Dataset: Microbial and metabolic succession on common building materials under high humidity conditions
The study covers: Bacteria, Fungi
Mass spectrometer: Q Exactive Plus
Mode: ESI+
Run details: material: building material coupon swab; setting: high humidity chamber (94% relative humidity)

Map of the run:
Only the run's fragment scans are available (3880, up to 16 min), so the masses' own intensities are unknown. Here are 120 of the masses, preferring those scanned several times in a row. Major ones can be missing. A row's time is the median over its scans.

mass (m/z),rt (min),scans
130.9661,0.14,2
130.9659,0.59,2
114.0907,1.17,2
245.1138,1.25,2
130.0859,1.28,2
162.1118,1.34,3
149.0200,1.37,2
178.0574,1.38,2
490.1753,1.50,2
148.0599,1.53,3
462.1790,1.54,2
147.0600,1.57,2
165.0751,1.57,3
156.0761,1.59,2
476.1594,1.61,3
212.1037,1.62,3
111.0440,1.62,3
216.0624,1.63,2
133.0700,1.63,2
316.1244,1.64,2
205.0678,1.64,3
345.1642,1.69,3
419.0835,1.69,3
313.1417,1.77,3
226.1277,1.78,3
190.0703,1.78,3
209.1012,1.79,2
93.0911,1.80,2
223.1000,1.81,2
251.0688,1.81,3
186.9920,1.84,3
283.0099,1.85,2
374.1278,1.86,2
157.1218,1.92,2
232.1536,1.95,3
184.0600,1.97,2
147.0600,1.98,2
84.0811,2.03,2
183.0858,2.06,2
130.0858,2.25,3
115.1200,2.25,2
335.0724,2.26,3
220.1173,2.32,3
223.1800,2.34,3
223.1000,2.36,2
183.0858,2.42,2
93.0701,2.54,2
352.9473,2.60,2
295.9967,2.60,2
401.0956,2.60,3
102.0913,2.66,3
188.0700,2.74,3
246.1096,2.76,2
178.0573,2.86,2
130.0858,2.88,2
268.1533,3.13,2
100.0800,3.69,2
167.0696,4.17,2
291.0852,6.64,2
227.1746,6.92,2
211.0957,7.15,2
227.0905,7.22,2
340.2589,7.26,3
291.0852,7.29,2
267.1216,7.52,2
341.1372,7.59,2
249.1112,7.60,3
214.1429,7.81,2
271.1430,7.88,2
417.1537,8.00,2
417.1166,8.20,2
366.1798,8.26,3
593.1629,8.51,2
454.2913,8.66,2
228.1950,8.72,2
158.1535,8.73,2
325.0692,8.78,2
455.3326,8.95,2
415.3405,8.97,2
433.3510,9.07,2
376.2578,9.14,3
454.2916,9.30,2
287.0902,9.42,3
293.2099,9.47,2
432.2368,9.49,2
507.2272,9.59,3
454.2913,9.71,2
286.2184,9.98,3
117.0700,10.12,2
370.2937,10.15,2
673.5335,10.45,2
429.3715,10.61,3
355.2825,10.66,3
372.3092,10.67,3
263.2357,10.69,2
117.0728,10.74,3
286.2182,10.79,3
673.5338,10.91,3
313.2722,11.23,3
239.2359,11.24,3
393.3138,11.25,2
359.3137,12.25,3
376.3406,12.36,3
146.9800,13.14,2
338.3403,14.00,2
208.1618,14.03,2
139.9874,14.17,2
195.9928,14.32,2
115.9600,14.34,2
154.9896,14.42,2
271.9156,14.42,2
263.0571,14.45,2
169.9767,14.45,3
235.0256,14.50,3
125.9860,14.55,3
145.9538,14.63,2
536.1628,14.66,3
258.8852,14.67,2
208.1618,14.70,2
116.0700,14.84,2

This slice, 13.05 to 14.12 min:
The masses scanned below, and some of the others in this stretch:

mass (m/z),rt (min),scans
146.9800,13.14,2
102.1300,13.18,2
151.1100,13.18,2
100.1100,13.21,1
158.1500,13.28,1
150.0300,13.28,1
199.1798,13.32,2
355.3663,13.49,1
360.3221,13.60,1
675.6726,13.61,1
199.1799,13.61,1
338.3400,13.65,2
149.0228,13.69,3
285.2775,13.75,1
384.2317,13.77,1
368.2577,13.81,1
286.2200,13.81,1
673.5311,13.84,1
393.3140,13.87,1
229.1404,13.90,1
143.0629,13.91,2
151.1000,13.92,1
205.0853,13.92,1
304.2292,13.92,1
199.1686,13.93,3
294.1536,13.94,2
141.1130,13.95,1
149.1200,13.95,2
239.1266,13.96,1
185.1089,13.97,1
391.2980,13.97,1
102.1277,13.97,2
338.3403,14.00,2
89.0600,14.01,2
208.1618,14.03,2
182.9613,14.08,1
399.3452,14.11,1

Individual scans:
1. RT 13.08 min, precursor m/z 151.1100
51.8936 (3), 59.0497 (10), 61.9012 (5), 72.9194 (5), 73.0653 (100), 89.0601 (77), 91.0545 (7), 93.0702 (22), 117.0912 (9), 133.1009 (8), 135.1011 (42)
Ion formula C10H15O+; adduct and structure open. Confidence 0.92.
Peak assignments: 133.1009 C10H13+ (loss of H2O); 93.0702 C7H9+ (loss of C3H6O); 91.0545 C7H7+ (loss of C3H8O); 73.0653 C4H9O+ (loss of C6H6); 59.0497 C3H7O+ (loss of C7H8)

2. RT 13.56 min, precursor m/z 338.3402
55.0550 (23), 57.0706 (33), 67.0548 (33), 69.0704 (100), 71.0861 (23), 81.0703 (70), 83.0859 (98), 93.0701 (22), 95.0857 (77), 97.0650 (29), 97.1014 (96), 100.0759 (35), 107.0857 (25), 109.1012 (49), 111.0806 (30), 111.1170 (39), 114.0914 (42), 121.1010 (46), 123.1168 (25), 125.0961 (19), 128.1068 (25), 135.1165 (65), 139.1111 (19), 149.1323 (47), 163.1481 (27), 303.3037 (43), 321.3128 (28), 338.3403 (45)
Ion formula C22H44NO+; adduct and structure open. May be an in-source fragment. Confidence 1.00.
Peak assignments: 338.3403 C22H44NO+ (precursor); 303.3037 C22H39+ (loss of H2O + NH3); 163.1481 C12H19+; 149.1323 C11H17+; 139.1111 C9H15O+; 135.1165 C10H15+; 128.1068 C7H14NO+; 125.0961 C8H13O+; 123.1168 C9H15+; 121.1010 C9H13+; 114.0914 C6H12NO+; 111.1170 C8H15+; 111.0806 C7H11O+; 109.1012 C8H13+; 107.0857 C8H11+; 100.0759 C5H10NO+; 97.1014 C7H13+; 97.0650 C6H9O+; 95.0857 C7H11+; 93.0701 C7H9+; 83.0859 C6H11+; 81.0703 C6H9+; 71.0861 C5H11+; 69.0704 C5H9+; 67.0548 C5H7+; 57.0706 C4H9+; 55.0550 C4H7+

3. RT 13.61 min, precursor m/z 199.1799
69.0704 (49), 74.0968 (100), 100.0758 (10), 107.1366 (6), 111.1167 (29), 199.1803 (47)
Likely formula C11H22N2O ([M+H]+, ion C11H23N2O+). Confidence 0.90. Class: Carboxylic acids and derivatives.
Peak assignments: 199.1803 C11H23N2O+ (precursor); 111.1167 C8H15+ (loss of C3H8N2O); 100.0758 C5H10NO+ (loss of C6H13N); 74.0968 C4H12N+; 69.0704 C5H9+

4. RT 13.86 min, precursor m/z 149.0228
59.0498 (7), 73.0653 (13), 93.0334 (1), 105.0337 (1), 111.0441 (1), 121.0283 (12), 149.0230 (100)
Ion formula C8H5O3+; adduct and structure open. This scan alone may not settle the call.

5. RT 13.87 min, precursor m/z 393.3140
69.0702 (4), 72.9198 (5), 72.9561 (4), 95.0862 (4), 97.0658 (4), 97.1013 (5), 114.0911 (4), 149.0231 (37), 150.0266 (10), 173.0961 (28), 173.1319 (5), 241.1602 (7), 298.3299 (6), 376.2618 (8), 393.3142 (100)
Best ion formula, uncertain: C28H41O+. This scan alone may not settle the call.

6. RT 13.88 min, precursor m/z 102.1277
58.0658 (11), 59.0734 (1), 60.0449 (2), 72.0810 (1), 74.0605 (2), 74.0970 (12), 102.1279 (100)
Likely formula C6H15N ([M+H]+, ion C6H16N+). Confidence 0.89.
Peak assignments: 102.1279 C6H16N+ (precursor); 74.0970 C4H12N+ (loss of C2H4); 72.0810 C4H10N+ (loss of C2H6); 58.0658 C3H8N+ (loss of C3H8)
Possible structures for C6H15N [M+H]+ (probability): Triethylamine, CCN(CC)CC 0.44; something else 0.56

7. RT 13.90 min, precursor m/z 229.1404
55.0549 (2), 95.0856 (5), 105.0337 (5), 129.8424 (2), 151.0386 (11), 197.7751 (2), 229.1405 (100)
Best ion formula, uncertain: C10H22NaO4+. Another ion of the same compound would help confirm this.

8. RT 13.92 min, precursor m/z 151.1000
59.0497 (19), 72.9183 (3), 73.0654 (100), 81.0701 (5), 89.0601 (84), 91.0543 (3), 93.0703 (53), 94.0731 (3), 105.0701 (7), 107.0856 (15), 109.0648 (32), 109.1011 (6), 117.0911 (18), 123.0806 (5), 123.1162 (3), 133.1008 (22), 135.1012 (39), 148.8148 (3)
Low-mass fragments fit 109.1011 C8H13+, 109.0648 C7H9O+, 107.0856 C8H11+, 105.0701 C8H9+, 93.0703 C7H9+, 81.0701 C6H9+. No confident formula. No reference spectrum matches.

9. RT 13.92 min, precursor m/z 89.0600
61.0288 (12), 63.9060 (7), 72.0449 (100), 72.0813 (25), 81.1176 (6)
Losses from the precursor: C2H4 to 61.0288. Low-mass fragments fit 61.0288 C2H5O2+. No confident formula. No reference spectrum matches.

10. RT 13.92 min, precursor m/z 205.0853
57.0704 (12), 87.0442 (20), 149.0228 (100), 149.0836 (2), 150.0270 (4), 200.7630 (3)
Ion formula C12H13O3+; adduct and structure open. Confidence 1.00.
Peak assignments: 149.0228 C8H5O3+ (loss of C4H8); 87.0442 C4H7O2+; 57.0704 C4H9+

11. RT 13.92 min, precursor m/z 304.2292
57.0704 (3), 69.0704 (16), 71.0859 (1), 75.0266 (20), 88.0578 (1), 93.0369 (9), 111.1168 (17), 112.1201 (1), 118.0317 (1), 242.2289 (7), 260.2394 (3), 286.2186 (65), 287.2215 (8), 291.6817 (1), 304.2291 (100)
Losses from the precursor: H2O to 286.2186. Candidate ion formulas, none certain: C16H34NO2S+ 0.64. If right, neutral C16H33NO2S, [M+H]+. If C16H34NO2S+: peaks explained: 286.2186 C16H32NOS+, 260.2394 C15H34NS+, 111.1168 C8H15+, 93.0369 C3H9OS+, 75.0266 C3H7S+, 69.0704 C5H9+. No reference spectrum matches.

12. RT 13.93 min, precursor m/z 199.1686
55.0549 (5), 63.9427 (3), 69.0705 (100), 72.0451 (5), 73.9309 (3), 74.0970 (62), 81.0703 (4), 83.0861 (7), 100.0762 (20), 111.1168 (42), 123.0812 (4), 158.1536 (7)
Likely formula C12H22O2 ([M+H]+, ion C12H23O2+). Confidence 0.97.
Peak assignments: 111.1168 C8H15+ (loss of C4H8O2); 83.0861 C6H11+; 69.0705 C5H9+; 55.0549 C4H7+

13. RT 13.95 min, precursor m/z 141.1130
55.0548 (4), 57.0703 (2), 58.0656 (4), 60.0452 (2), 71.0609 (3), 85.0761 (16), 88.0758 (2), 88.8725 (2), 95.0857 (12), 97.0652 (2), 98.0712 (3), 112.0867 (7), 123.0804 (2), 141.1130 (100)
[M+H]+ of C6H12N4; best candidate, uncertain: Methenamine, C1N2CN3CN1CN(C2)C3. Confidence 0.51.
Peak assignments: 141.1130 C6H13N4+ (precursor); 112.0867 C5H10N3+ (loss of CH3N); 98.0712 C4H8N3+ (loss of C2H5N); 85.0761 C4H9N2+ (loss of C2H4N2); 71.0609 C3H7N2+ (loss of C3H6N2); 58.0656 C3H8N+ (loss of C3H5N3); 57.0703 C4H9+ (loss of C2H4N4); 55.0548 C4H7+ (loss of C2H6N4)
Possible structures for C6H12N4 [M+H]+ (probability): Methenamine, C1N2CN3CN1CN(C2)C3 0.51; 1,3,5,7-tetrazatricyclo[5.1.1.13,5]decane, C1N2CN1CN1CN(C1)C2 0.17; 1,3,6,8-tetrazatricyclo[4.3.1.03,8]decane, C1CN2CN3CN1CN2C3 0.06; something else 0.26

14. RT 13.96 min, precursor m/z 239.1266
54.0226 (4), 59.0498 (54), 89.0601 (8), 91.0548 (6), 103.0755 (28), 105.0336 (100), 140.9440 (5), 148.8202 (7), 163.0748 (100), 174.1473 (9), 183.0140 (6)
Likely formula C13H18O4 ([M+H]+, ion C13H19O4+). Confidence 0.98.
Peak assignments: 163.0748 C10H11O2+ (loss of C3H8O2); 105.0336 C7H5O+; 103.0755 C5H11O2+; 91.0548 C7H7+; 89.0601 C4H9O2+; 59.0498 C3H7O+
Possible structures for C13H18O4 [M+H]+ (probability): 2-[2-(2-methoxyethoxy)ethoxy]-1-phenylethanone, COCCOCCOCC(=O)c1ccccc1 0.14; 1-(2-hydroxypropoxy)propan-2-yl benzoate, CC(O)COCC(C)OC(=O)c1ccccc1 0.09; something else 0.77

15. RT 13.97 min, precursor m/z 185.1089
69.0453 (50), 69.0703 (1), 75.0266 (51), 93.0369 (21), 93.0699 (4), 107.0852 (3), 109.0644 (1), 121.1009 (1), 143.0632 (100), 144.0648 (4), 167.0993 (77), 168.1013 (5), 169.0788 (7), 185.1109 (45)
Losses from the precursor: H2O to 167.0993, C3H6 to 143.0632. No confident formula. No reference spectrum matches.

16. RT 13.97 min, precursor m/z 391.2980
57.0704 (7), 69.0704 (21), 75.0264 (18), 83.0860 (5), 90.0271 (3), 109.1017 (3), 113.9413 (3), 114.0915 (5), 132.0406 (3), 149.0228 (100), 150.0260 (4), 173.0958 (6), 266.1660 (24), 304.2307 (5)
Low-mass fragments fit 69.0704 C5H9+, 57.0704 C4H9+. No confident formula. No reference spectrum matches.

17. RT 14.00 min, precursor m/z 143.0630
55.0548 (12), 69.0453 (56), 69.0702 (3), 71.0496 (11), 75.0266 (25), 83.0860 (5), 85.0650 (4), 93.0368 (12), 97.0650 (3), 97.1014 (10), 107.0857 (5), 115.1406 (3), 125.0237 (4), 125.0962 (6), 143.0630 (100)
Likely formula C6H10N2S ([M+H]+, ion C6H11N2S+). This scan alone may not settle the call. Confidence 0.81.
Peak assignments: 143.0630 C6H11N2S+ (precursor); 83.0860 C6H11+ (loss of N2S); 75.0266 C3H7S+ (loss of C3H4N2); 69.0702 C5H9+ (loss of CH2N2S); 69.0453 C3H5N2+ (loss of C3H6S); 55.0548 C4H7+ (loss of C2H4N2S)
Possible structures for C6H10N2S [M+H]+ (probability): 3-imidazol-1-ylpropane-1-thiol, SCCCn1ccnc1 0.43; 1-imidazol-1-ylpropane-2-thiol, CC(S)Cn1ccnc1 0.03; something else 0.54

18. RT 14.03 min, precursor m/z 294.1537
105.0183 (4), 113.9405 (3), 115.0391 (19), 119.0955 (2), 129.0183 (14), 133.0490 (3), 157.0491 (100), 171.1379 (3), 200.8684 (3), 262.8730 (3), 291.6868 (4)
[M+NH4]+ of C12H20O7, probably Triethyl citrate, CCOC(=O)CC(O)(CC(=O)OCC)C(=O)OCC. Confidence 0.87. Class: Carboxylic acids and derivatives.
Peak assignments: 157.0491 C7H9O4+; 129.0183 C5H5O4+; 115.0391 C5H7O3+
Possible structures for C12H20O7 [M+NH4]+ (probability): Triethyl citrate, CCOC(=O)CC(O)(CC(=O)OCC)C(=O)OCC 0.87; something else 0.13

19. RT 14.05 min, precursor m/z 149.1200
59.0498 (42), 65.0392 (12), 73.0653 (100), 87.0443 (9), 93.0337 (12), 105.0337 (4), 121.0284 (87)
No confident formula. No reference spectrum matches.

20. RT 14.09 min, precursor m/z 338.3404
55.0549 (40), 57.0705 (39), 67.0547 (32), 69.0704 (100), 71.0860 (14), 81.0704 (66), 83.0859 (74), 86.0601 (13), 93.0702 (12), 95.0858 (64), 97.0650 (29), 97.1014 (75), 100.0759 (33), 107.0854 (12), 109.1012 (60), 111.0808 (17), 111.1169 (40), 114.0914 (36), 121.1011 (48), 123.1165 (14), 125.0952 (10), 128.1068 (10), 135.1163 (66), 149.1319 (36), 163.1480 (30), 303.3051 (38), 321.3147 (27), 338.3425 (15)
FA 22:1 amide, C22H43NO, [M+H]+ (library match). Compound class: fatty acid amide.
Peak assignments: 338.3425 C22H44NO+ (precursor); 321.3147 C22H41O+ (loss of NH3); 303.3051 C22H39+ (loss of H2O + NH3); 163.1480 C12H19+; 149.1319 C11H17+; 135.1163 C10H15+; 128.1068 C7H14NO+; 125.0952 C8H13O+; 123.1165 C9H15+; 121.1011 C9H13+; 114.0914 C6H12NO+; 111.1169 C8H15+; 111.0808 C7H11O+; 109.1012 C8H13+; 107.0854 C8H11+; 100.0759 C5H10NO+; 97.1014 C7H13+; 97.0650 C6H9O+; 95.0858 C7H11+; 93.0702 C7H9+; 86.0601 C4H8NO+; 83.0859 C6H11+; 81.0704 C6H9+; 71.0860 C5H11+; 69.0704 C5H9+; 67.0547 C5H7+; 57.0705 C4H9+; 55.0549 C4H7+

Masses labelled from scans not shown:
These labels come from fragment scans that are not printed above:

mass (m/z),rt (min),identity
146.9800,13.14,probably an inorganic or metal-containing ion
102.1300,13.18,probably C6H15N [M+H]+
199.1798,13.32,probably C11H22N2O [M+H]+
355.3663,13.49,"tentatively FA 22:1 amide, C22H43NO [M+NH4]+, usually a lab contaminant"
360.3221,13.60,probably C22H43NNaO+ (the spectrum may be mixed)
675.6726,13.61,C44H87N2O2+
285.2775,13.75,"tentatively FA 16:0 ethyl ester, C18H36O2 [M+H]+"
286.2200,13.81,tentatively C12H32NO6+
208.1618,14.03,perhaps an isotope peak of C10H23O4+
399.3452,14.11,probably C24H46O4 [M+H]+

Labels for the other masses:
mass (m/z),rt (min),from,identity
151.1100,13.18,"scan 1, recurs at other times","C10H15O+ (perhaps background, or a peak's tail)"
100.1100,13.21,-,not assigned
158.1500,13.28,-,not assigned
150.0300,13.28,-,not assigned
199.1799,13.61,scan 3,probably C11H22N2O [M+H]+
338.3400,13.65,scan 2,C22H44NO+
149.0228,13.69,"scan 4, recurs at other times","probably C8H5O3+ (perhaps background, or a peak's tail)"
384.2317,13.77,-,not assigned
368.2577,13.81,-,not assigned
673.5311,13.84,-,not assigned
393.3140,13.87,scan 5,tentatively C28H41O+
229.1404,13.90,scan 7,tentatively C10H22NaO4+
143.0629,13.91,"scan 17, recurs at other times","probably C6H10N2S [M+H]+ (perhaps background, or a peak's tail)"
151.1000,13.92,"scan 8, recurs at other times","not assigned (perhaps background, or a peak's tail)"
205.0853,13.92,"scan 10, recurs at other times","C12H13O3+ (perhaps background, or a peak's tail)"
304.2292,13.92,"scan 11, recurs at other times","not assigned (perhaps background, or a peak's tail)"
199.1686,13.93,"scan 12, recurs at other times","probably C12H22O2 [M+H]+ (perhaps background, or a peak's tail)"
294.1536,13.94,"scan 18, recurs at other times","likely Triethyl citrate, C12H20O7 [M+NH4]+, usually a lab contaminant (perhaps background, or a peak's tail)"
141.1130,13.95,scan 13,"tentatively Methenamine, C6H12N4 [M+H]+, usually a lab contaminant"
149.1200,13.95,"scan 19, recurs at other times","not assigned (perhaps background, or a peak's tail)"
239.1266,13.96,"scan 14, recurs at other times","probably C13H18O4 [M+H]+ (perhaps background, or a peak's tail)"
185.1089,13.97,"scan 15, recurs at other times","not assigned (perhaps background, or a peak's tail)"
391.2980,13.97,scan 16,not assigned
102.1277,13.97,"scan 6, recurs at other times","probably C6H15N [M+H]+ (perhaps background, or a peak's tail)"
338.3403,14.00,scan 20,"putatively FA 22:1 amide, C22H43NO [M+H]+, usually a lab contaminant"
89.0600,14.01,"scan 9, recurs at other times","not assigned (perhaps background, or a peak's tail)"
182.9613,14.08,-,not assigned